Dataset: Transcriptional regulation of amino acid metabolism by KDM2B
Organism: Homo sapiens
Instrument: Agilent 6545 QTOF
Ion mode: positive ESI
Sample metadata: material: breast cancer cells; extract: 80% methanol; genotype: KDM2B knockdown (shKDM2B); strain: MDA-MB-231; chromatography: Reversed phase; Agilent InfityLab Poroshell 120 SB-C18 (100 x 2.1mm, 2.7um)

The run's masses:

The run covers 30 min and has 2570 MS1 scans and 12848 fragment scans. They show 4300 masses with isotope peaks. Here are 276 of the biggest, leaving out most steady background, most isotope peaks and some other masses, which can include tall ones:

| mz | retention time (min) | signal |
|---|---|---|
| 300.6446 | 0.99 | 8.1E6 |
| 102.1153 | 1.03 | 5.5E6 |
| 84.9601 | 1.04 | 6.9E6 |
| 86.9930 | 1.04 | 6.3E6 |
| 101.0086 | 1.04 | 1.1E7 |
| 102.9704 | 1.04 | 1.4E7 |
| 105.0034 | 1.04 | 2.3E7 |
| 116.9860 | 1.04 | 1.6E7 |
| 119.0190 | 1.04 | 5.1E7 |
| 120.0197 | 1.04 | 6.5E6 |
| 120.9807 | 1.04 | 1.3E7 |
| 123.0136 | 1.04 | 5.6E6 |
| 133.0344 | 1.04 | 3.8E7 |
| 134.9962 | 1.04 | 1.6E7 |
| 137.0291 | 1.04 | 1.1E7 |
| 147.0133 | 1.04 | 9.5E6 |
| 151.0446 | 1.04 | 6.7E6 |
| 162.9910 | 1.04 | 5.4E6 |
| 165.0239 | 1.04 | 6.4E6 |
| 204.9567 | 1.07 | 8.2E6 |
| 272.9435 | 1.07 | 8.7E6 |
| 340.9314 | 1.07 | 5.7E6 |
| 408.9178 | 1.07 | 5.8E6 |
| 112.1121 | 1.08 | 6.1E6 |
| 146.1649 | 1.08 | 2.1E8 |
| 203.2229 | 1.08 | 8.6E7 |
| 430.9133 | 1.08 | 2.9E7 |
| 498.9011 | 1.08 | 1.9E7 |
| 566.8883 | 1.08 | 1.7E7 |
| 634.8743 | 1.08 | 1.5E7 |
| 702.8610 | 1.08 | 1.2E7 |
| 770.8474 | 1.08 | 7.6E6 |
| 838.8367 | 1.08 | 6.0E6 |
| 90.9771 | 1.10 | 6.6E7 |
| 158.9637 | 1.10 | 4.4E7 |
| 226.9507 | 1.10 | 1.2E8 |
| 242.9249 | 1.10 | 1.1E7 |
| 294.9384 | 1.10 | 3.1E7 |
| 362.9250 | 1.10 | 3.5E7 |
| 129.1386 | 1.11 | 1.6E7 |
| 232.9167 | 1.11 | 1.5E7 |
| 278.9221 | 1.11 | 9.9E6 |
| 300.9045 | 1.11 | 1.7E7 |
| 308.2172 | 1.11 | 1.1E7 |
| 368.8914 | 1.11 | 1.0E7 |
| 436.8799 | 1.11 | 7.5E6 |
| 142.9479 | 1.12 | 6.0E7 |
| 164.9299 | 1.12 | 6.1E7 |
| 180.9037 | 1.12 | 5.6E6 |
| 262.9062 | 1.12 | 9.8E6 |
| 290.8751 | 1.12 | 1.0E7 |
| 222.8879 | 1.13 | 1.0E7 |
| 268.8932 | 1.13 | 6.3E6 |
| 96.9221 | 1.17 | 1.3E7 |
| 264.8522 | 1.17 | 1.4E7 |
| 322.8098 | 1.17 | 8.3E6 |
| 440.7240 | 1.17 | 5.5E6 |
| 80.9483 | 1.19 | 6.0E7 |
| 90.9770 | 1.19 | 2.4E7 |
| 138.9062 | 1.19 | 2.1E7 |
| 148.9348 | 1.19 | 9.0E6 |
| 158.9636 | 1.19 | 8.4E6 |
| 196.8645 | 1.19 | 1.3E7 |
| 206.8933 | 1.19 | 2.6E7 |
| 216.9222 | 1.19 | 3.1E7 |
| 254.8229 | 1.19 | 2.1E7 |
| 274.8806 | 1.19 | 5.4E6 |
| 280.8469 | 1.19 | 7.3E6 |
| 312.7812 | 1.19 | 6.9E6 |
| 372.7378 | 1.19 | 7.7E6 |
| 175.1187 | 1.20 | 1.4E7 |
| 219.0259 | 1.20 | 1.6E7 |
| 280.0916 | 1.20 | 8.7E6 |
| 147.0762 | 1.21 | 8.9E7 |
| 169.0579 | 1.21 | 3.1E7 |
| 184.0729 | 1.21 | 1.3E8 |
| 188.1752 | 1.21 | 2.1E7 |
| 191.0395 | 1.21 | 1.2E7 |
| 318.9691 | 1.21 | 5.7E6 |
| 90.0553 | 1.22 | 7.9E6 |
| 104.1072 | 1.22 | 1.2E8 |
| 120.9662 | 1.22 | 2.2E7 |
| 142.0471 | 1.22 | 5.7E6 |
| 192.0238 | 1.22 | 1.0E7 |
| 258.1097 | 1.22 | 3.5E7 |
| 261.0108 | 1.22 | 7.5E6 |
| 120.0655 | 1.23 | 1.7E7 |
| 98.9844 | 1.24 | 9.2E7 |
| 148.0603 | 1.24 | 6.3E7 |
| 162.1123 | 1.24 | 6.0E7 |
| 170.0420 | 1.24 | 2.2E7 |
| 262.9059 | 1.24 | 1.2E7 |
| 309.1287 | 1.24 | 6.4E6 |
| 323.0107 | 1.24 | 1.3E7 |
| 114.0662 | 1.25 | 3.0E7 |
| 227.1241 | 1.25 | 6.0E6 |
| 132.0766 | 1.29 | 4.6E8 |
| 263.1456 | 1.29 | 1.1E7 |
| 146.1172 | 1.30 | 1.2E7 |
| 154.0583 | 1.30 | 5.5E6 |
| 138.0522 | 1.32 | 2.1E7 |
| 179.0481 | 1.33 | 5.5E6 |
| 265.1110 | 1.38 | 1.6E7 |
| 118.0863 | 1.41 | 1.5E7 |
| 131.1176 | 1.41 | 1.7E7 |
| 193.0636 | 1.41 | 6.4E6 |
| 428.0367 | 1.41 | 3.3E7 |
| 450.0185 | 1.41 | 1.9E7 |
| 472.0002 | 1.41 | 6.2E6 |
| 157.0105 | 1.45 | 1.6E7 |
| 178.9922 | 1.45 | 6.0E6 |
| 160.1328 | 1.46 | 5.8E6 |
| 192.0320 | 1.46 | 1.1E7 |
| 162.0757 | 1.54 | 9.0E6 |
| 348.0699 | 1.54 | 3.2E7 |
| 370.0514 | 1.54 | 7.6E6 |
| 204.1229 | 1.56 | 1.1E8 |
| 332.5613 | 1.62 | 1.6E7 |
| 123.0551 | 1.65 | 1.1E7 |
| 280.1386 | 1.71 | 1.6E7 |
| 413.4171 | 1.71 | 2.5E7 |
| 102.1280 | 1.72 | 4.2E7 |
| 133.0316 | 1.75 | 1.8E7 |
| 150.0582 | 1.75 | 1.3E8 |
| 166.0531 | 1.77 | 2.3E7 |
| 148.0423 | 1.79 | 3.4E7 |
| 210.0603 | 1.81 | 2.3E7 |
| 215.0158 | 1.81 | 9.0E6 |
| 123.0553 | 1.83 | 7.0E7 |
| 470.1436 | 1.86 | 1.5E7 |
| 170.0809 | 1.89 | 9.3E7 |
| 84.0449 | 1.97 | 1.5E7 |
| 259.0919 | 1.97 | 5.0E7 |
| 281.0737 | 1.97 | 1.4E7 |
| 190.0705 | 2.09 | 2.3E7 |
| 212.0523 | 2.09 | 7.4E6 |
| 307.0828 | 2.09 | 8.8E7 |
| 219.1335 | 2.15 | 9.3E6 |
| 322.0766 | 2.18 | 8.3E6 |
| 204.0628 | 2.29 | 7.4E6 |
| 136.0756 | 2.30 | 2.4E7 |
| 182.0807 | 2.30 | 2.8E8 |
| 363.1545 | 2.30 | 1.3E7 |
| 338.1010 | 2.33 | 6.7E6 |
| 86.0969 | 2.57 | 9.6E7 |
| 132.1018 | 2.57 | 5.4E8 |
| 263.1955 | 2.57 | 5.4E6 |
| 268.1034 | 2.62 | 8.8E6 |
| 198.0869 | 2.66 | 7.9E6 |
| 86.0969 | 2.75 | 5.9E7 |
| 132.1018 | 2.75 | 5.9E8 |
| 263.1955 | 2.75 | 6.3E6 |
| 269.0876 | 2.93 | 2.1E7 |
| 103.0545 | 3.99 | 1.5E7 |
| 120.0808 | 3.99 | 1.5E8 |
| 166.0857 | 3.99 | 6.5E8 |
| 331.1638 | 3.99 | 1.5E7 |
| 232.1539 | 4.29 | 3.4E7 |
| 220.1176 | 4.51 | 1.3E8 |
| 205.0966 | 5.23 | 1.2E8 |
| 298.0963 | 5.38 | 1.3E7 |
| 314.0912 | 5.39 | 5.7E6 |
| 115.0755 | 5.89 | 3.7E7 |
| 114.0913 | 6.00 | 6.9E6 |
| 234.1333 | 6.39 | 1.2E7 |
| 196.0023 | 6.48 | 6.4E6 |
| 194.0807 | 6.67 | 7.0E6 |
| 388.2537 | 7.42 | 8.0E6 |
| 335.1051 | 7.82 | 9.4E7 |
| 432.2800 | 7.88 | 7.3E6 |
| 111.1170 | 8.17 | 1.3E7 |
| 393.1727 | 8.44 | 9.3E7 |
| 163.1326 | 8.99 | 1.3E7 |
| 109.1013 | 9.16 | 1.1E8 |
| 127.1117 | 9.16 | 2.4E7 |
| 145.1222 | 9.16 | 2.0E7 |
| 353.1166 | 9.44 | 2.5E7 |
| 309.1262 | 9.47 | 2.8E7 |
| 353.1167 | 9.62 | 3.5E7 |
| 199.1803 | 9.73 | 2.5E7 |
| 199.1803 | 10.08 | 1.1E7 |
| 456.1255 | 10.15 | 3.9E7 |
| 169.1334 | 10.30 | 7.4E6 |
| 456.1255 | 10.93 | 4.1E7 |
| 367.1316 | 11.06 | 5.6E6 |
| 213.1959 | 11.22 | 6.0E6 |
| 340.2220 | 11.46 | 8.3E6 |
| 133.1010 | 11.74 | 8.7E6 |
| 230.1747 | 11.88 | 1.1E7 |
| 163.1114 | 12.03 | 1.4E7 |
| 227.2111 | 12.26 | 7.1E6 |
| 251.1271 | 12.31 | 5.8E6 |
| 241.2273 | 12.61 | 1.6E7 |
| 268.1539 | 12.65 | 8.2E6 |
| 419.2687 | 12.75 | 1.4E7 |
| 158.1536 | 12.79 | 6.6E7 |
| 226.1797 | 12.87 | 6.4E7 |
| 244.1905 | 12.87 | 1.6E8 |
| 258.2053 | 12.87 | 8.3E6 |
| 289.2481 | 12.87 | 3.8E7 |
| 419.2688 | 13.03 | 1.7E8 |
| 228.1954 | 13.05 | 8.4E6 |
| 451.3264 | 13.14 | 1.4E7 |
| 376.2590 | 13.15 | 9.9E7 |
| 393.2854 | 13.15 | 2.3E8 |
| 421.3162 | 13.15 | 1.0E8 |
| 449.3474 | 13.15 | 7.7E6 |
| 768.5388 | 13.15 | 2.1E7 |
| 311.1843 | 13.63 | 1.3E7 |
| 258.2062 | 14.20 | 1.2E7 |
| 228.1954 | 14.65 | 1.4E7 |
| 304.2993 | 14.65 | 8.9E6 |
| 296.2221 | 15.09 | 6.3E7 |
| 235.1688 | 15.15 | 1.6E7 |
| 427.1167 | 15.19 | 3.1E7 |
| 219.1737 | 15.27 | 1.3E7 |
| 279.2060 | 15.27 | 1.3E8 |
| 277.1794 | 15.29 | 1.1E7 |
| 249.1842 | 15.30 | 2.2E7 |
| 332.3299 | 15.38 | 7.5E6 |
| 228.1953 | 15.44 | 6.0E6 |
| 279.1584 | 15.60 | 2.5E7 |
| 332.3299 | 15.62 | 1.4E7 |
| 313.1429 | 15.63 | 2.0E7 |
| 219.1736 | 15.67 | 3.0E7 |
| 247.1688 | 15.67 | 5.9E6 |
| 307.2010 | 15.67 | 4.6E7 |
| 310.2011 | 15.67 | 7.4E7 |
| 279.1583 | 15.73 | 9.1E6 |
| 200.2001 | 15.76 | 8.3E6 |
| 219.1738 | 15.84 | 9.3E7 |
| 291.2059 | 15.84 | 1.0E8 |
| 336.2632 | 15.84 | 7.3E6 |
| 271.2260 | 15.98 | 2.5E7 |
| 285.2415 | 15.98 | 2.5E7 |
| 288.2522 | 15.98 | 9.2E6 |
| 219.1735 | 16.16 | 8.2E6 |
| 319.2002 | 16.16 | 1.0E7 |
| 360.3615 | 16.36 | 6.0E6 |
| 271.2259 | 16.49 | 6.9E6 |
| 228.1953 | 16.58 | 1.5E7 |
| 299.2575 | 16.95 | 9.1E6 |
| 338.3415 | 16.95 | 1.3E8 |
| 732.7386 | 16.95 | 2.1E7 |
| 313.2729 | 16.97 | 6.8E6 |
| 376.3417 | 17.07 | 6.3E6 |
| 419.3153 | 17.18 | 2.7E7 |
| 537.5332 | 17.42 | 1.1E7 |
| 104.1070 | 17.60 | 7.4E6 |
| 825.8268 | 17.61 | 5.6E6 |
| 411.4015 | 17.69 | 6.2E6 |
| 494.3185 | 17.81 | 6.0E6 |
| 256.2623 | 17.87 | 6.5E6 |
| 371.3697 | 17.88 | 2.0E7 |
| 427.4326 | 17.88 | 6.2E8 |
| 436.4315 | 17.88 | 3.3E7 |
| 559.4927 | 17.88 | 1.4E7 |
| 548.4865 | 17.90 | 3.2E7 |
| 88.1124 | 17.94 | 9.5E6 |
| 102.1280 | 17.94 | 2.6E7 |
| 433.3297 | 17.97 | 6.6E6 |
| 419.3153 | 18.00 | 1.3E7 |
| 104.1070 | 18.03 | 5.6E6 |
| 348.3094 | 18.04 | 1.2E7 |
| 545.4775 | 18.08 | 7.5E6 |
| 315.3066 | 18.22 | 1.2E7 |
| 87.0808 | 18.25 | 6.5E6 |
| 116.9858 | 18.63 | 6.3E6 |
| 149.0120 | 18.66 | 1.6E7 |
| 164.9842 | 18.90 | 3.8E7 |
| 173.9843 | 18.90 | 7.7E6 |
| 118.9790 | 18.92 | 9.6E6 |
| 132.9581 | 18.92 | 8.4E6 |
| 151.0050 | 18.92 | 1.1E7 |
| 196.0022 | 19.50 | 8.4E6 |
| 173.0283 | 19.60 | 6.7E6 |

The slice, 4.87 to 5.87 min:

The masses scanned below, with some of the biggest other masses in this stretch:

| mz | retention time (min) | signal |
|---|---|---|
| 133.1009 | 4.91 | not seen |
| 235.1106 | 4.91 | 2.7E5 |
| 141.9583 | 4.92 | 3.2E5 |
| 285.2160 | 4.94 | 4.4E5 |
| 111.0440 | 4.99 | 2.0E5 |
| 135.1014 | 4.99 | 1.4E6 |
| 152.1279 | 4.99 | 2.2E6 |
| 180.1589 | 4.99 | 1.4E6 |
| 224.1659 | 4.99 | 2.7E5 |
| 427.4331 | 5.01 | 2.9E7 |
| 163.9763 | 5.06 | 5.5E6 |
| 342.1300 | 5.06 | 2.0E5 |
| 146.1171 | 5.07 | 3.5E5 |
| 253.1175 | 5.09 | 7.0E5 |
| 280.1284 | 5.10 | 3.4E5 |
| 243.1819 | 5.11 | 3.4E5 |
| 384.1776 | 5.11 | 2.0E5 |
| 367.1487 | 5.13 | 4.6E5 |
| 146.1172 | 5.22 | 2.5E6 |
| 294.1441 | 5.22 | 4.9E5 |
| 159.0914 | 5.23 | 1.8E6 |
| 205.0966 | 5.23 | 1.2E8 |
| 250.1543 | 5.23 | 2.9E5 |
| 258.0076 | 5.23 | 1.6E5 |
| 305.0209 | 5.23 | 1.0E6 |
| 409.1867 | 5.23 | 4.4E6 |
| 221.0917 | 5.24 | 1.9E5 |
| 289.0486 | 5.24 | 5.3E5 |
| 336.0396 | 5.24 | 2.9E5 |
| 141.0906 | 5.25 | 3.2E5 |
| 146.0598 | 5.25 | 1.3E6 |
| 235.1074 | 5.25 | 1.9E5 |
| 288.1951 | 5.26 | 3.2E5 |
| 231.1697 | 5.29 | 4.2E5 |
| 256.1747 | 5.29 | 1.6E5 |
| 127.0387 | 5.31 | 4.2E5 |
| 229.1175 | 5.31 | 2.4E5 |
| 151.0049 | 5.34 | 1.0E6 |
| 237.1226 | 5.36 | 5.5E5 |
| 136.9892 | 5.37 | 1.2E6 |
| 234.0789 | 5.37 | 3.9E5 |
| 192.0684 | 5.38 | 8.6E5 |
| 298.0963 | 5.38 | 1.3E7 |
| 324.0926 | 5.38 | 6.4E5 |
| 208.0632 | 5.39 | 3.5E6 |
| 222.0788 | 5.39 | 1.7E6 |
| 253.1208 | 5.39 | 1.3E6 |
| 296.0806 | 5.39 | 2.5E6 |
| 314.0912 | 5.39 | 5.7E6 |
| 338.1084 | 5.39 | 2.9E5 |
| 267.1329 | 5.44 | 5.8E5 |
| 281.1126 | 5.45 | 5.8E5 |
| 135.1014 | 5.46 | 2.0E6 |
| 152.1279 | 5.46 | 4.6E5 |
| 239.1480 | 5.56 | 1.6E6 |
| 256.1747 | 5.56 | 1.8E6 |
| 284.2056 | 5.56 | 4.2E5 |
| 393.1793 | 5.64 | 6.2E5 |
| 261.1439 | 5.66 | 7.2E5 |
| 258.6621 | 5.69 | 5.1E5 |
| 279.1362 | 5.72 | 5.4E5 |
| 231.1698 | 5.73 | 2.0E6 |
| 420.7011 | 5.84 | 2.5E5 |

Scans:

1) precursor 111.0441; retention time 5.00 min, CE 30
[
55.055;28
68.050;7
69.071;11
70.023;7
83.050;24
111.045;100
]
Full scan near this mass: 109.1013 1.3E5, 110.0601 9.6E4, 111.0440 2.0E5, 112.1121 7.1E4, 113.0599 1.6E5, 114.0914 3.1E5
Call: Likely formula C6H6O2 ([M+H]+, ion C6H7O2+). (p = 0.78).
Structure candidates for C6H6O2 [M+H]+, most likely first:
- 18% Catechol, Oc1ccccc1O
- 7% 4-methyl-3-methylidenefuran-2-one, C=C1C(=O)OC=C1C
- 75% none of these
Assigned peaks:
- m/z 111.045 C6H7O2+ precursor
- m/z 83.050 C5H7O+ loss of CO
- m/z 55.055 C4H7+ loss of C2O2

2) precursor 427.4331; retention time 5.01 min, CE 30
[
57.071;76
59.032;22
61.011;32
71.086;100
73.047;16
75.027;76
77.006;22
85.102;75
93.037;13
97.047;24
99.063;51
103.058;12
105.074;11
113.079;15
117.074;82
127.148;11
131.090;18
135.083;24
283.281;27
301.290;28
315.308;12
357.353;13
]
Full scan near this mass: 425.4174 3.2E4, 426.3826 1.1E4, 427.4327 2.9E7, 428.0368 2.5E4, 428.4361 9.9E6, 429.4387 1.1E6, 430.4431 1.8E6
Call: Low-mass fragments fit 85.102 C6H13+, 71.086 C5H11+.

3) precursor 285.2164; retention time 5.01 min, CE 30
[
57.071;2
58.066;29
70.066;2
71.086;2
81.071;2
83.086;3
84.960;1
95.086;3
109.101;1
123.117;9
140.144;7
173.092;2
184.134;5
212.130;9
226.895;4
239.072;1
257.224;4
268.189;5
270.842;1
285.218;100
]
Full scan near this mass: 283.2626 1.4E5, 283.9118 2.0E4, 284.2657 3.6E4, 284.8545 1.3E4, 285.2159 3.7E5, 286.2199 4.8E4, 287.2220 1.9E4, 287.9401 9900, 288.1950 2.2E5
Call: Likely formula C15H28N2O3 ([M+H]+, ion C15H29N2O3+). (p = 0.73).
Assigned peaks:
- m/z 285.218 C15H29N2O3+ precursor
- m/z 257.224 C14H29N2O2+ loss of CO
- m/z 212.130 C11H18NO3+ loss of C4H11N
- m/z 184.134 C10H18NO2+
- m/z 173.092 C7H13N2O3+
- m/z 140.144 C9H18N+
- m/z 123.117 C9H15+
- m/z 109.101 C8H13+
- m/z 95.086 C7H11+
- m/z 83.086 C6H11+
- m/z 81.071 C6H9+
- m/z 71.086 C5H11+
- m/z 70.066 C4H8N+
- m/z 58.066 C3H8N+
- m/z 57.071 C4H9+

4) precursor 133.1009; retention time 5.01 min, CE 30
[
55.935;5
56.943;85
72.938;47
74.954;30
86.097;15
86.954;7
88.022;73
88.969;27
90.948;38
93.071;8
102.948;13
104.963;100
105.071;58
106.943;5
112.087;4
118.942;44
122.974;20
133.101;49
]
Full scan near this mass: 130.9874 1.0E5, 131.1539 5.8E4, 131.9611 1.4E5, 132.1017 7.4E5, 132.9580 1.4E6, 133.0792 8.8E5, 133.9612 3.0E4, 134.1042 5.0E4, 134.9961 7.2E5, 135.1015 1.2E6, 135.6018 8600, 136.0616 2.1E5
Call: Mass differences fit C2H4 to 105.071. Low-mass fragments fit 105.071 C8H9+, 93.071 C7H9+.

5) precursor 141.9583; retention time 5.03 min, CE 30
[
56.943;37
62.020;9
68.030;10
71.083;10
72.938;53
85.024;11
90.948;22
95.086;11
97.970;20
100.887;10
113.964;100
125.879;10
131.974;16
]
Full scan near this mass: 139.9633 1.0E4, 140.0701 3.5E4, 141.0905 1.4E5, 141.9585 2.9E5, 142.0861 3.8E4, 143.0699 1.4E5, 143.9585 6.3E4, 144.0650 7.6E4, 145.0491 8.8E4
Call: Likely inorganic or metal-containing ion. (p = 0.80)

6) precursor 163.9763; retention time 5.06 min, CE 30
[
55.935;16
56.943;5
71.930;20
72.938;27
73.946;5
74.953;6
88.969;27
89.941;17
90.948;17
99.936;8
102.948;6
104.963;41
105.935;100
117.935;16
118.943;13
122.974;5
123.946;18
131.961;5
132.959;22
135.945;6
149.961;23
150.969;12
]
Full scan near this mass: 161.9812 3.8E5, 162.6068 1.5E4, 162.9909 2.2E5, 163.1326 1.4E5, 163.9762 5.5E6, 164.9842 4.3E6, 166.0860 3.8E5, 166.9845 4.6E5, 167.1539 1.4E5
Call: Likely inorganic or metal-containing ion. (p = 0.80)

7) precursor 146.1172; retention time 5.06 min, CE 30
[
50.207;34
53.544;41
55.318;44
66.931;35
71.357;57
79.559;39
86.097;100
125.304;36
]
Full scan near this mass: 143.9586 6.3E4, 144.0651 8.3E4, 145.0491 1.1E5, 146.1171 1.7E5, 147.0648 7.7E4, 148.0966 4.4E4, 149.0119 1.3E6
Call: Ion formula C7H16NO2+; adduct and structure open. This scan alone may not settle the call. Much of the strong signal is not assigned to this ion.

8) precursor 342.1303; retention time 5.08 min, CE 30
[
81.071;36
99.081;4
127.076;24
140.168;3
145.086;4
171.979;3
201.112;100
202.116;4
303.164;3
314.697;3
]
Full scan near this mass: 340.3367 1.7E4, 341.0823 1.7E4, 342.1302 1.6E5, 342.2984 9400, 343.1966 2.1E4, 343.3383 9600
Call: Low-mass fragments fit 127.076 C7H11O2+, 81.071 C6H9+.

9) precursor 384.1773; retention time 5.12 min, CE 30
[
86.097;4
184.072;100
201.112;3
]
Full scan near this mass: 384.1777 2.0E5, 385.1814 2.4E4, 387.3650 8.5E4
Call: No confident match or formula.

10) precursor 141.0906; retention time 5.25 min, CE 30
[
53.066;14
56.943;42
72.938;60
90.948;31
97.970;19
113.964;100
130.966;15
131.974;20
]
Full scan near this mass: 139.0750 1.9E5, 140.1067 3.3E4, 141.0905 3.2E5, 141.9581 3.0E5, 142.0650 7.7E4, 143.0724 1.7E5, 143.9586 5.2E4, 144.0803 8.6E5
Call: Likely formula C8H12O2 ([M+H]+, ion C8H13O2+). Much of the strong signal is not assigned to this ion.

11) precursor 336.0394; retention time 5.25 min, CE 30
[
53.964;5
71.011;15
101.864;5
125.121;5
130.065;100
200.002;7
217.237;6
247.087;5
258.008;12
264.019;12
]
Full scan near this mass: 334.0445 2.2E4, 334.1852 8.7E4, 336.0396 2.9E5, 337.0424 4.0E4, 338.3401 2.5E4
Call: Low-mass fragments fit 130.065 C9H8N+.

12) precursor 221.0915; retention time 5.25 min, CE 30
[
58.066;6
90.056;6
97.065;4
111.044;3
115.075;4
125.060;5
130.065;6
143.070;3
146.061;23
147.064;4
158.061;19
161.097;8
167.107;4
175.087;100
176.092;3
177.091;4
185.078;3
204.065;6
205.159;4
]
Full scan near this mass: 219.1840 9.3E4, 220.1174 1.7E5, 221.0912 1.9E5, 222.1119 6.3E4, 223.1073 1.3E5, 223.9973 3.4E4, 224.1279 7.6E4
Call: Tentatively Oxindolylalanine, NC(CC1C(=O)Nc2ccccc21)C(=O)O (C11H12N2O3, [M+H]+). (p = 0.53).
Structure candidates for C11H12N2O3 [M+H]+, most likely first:
- 53% Oxindolylalanine, NC(CC1C(=O)Nc2ccccc21)C(=O)O
- 4% 5-hydroxy-l-tryptophan, NC(Cc1c[nH]c2ccc(O)cc12)C(=O)O
- 43% none of these
Assigned peaks:
- m/z 204.065 C11H10NO3+ loss of NH3
- m/z 175.087 C10H11N2O+ loss of CH2O2
- m/z 158.061 C10H8NO+ loss of CH5NO2
- m/z 146.061 C9H8NO+ loss of C2H5NO2
- m/z 130.065 C9H8N+ loss of C2H5NO3
- m/z 125.060 C7H9O2+ loss of C4H4N2O
- m/z 90.056 C3H8NO2+
- m/z 58.066 C3H8N+

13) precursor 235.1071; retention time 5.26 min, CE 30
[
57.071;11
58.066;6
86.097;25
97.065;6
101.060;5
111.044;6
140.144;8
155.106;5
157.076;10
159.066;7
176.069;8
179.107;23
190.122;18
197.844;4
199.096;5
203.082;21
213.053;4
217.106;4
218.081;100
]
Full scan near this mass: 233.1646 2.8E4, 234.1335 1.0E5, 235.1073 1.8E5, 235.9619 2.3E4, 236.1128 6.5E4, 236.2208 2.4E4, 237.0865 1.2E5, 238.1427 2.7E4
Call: Mass differences fit NH3 to 218.081, CH4O to 203.082. Low-mass fragments fit 111.044 C6H7O2+, 101.060 C5H9O2+, 97.065 C6H9O+, 86.097 C5H12N+, 57.071 C4H9+.

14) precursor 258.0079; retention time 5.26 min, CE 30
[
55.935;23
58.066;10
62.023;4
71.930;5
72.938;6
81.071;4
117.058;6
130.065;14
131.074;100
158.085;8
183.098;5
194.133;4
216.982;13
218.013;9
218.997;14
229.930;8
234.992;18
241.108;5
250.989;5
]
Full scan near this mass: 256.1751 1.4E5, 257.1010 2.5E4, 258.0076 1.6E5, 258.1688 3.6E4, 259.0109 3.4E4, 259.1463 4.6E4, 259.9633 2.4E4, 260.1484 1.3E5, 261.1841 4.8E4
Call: Reads as iron adduct ion (FeC11H10N2O2+). (p = 0.83)

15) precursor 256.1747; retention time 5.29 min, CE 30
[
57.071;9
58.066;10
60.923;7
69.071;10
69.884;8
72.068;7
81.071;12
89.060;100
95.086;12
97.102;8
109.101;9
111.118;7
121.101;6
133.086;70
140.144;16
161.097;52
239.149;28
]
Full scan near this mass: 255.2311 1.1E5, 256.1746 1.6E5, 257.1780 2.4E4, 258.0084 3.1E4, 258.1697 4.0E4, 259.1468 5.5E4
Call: Tentatively pentaethylene glycol, OCCOCCOCCOCCOCCO (C10H22O6, [M+NH4]+). (p = 0.64). Class: Organooxygen compounds.
Structure candidates for C10H22O6 [M+NH4]+, most likely first:
- 64% pentaethylene glycol, OCCOCCOCCOCCOCCO
- 36% none of these
Assigned peaks:
- m/z 239.149 C10H23O6+ loss of NH3
- m/z 133.086 C6H13O3+
- m/z 121.101 C9H13+
- m/z 111.118 C8H15+
- m/z 109.101 C8H13+
- m/z 97.102 C7H13+
- m/z 95.086 C7H11+
- m/z 89.060 C4H9O2+
- m/z 81.071 C6H9+
- m/z 69.071 C5H9+
- m/z 57.071 C4H9+

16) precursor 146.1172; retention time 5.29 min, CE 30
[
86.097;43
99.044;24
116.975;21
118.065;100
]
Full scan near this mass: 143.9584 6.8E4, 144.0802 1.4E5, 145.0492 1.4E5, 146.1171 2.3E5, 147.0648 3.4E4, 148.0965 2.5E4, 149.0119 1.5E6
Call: Ion formula C7H16NO2+; adduct and structure open.

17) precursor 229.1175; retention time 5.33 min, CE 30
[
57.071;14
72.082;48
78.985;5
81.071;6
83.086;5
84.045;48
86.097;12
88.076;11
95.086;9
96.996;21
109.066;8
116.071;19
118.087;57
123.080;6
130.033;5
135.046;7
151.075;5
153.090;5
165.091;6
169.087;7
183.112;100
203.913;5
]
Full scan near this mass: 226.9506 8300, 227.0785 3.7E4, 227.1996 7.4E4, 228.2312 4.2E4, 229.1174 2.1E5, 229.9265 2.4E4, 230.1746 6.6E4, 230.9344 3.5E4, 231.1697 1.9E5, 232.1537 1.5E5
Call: Likely formula C10H16N2O4 ([M+H]+, ion C10H17N2O4+). (p = 0.92). Class: Carboxylic acids and derivatives.
Structure candidates for C10H16N2O4 [M+H]+, most likely first:
- 14% Pyroglutamylvaline, CC(C)C(NC(=O)C1CCC(=O)N1)C(=O)O
- 86% none of these
Assigned peaks:
- m/z 169.087 C9H13O3+ loss of CH4N2O
- m/z 151.075 C9H11O2+ loss of CH6N2O2
- m/z 123.080 C8H11O+
- m/z 118.087 C5H12NO2+
- m/z 116.071 C5H10NO2+
- m/z 109.066 C7H9O+
- m/z 95.086 C7H11+
- m/z 88.076 C4H10NO+
- m/z 86.097 C5H12N+
- m/z 84.045 C4H6NO+
- m/z 83.086 C6H11+
- m/z 81.071 C6H9+
- m/z 72.082 C4H10N+
- m/z 57.071 C4H9+

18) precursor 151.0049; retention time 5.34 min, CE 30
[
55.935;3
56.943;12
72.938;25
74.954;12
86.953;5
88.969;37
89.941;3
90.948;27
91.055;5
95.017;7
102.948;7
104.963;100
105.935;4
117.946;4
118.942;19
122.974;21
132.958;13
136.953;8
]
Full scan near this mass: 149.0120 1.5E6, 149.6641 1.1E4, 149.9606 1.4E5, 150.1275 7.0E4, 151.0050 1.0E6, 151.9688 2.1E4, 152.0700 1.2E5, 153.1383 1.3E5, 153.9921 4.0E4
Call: Likely inorganic or metal-containing ion. (p = 0.80)

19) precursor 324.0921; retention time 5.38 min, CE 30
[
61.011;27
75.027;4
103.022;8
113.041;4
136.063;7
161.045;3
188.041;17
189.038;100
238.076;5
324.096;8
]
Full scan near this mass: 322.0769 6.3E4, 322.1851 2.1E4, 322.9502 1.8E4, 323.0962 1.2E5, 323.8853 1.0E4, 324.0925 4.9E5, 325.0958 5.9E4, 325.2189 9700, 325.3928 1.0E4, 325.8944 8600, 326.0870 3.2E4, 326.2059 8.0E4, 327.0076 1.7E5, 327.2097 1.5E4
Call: Low-mass fragments fit 136.063 C5H6N5+. Tentative formulas, best first: C15H19ClN3OS+, score 0.25.

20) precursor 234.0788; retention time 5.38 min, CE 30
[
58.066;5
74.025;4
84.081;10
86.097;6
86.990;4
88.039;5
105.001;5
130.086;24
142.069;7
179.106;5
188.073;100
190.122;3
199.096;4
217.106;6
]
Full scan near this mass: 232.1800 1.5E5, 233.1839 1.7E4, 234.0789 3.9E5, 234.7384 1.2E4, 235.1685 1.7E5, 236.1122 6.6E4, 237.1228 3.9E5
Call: Likely formula C9H15NO4S ([M+H]+, ion C9H16NO4S+).

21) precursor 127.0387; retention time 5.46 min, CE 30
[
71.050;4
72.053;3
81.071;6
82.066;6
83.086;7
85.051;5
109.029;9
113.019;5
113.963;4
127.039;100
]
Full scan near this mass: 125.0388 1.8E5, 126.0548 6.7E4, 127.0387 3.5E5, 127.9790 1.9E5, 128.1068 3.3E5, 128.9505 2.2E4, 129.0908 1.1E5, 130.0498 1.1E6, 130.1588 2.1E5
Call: Best ion formula, uncertain: C6H7O3+.

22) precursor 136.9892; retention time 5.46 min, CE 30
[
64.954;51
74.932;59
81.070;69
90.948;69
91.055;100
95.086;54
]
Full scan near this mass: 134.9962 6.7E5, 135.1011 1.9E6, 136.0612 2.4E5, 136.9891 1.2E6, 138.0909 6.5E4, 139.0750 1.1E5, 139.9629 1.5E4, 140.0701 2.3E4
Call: Reads as iron adduct ion (FeC2H9O3+). This scan alone may not settle the call. (p = 0.95)

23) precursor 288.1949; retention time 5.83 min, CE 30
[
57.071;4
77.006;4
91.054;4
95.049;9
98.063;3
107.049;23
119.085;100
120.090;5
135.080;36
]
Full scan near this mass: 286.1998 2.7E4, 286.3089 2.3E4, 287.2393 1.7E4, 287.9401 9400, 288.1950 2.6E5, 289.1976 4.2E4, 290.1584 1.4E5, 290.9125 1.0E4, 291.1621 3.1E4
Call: Likely formula C18H22O2 ([M+NH4]+, ion C18H26NO2+). (p = 0.98).
Structure candidates for C18H22O2 [M+NH4]+, most likely first:
- 10% Dicumyl peroxide, CC(C)(OOC(C)(C)c1ccccc1)c1ccccc1
- 90% none of these
Assigned peaks:
- m/z 135.080 C9H11O+
- m/z 119.085 C9H11+
- m/z 107.049 C7H7O+
- m/z 95.049 C6H7O+
- m/z 91.054 C7H7+

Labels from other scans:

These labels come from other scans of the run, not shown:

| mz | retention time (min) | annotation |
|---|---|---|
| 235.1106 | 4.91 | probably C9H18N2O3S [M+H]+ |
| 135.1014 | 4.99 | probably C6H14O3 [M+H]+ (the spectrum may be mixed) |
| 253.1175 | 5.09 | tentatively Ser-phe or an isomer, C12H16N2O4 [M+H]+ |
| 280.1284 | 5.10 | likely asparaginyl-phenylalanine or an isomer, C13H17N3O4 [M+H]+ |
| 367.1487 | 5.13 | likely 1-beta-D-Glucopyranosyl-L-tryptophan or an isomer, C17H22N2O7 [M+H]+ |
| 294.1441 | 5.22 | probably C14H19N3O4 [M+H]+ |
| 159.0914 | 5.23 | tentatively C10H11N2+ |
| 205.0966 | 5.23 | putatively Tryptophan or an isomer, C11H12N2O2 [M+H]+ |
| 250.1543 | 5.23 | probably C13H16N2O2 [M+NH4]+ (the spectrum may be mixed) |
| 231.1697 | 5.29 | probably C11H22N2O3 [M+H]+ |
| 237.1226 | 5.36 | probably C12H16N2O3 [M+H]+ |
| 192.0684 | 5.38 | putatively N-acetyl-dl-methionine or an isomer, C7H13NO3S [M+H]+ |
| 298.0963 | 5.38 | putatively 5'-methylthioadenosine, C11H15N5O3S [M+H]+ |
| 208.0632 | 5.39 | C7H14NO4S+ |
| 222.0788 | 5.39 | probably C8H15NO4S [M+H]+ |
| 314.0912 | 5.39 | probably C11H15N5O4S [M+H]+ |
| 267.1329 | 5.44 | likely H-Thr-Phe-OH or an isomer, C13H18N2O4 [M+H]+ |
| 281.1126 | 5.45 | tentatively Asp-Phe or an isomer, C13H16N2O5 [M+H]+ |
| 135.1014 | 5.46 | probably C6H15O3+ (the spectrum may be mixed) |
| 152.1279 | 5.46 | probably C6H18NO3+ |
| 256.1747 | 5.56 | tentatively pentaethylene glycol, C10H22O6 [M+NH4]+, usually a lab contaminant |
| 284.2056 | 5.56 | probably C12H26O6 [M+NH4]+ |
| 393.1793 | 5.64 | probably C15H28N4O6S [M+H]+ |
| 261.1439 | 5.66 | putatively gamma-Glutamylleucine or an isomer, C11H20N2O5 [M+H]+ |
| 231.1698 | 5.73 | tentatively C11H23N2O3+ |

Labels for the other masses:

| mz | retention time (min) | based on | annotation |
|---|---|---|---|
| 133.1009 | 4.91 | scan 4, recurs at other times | not assigned (perhaps background, or a peak's tail) |
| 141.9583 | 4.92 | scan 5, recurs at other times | probably an inorganic or metal-containing ion (perhaps background, or a peak's tail) |
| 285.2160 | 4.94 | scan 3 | probably C15H28N2O3 [M+H]+ |
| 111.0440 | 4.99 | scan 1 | probably C6H6O2 [M+H]+ |
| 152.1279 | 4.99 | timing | probably [M+NH4]+ of the molecule that gives 135.1014 (C6H14O3) |
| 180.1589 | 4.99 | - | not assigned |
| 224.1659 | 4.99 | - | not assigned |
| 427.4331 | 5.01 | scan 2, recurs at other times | not assigned (perhaps background, or a peak's tail) |
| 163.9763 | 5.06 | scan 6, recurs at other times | probably an inorganic or metal-containing ion (perhaps background, or a peak's tail) |
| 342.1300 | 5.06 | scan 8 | not assigned |
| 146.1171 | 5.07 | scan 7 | probably C7H16NO2+ (the spectrum may be mixed) |
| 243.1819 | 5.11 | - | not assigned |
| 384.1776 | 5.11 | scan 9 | not assigned |
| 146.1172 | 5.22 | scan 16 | probably C7H16NO2+ |
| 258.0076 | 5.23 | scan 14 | probably an iron adduct ion |
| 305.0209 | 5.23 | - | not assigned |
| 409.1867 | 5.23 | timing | probably [2M+H]+ of the molecule that gives 205.0966 (putatively Tryptophan or an isomer) |
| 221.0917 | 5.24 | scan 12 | tentatively Oxindolylalanine, C11H12N2O3 [M+H]+ |
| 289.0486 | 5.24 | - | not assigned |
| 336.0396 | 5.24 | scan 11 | not assigned |
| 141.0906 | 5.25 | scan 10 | probably C8H12O2 [M+H]+ (the spectrum may be mixed) |
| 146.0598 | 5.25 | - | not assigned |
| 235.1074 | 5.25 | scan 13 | not assigned |
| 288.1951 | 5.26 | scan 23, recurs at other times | probably C18H22O2 [M+NH4]+ (perhaps background, or a peak's tail) |
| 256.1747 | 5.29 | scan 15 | tentatively pentaethylene glycol, C10H22O6 [M+NH4]+, usually a lab contaminant |
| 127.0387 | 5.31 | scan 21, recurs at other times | tentatively C6H7O3+ (perhaps background, or a peak's tail) |
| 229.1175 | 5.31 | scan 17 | probably C10H16N2O4 [M+H]+ |
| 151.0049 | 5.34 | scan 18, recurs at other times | probably an inorganic or metal-containing ion (perhaps background, or a peak's tail) |
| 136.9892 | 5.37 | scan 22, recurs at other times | probably an iron adduct ion (perhaps background, or a peak's tail) |
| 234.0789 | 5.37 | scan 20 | probably C9H15NO4S [M+H]+ |
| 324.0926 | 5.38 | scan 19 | not assigned |
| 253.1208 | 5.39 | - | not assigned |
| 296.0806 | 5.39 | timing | probably [M+H-H2O]+ of the molecule that gives 314.0912 (C11H15N5O4S) |
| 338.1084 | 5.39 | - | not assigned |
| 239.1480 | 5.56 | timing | probably [M+H]+ of the molecule that gives 256.1747 (tentatively pentaethylene glycol), usually a lab contaminant |
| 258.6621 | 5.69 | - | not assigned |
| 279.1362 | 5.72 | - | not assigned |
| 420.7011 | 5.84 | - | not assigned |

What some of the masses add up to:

- At 4.99 min, 2 masses probably come from one molecule, C6H14O3: 135.1014 [M+H]+ and 152.1279 [M+NH4]+.
- At 5.23 min, 2 masses probably come from one molecule, putatively Tryptophan or an isomer (C11H12N2O2): 205.0966 [M+H]+ and 409.1867 [2M+H]+.
- At 5.39 min, 2 masses probably come from one molecule, C11H15N5O4S: 314.0912 [M+H]+ and 296.0806 [M+H-H2O]+.
- At 5.56 min, 2 masses probably come from one molecule, tentatively pentaethylene glycol (C10H22O6), usually a lab contaminant: 256.1747 [M+NH4]+ and 239.1480 [M+H]+.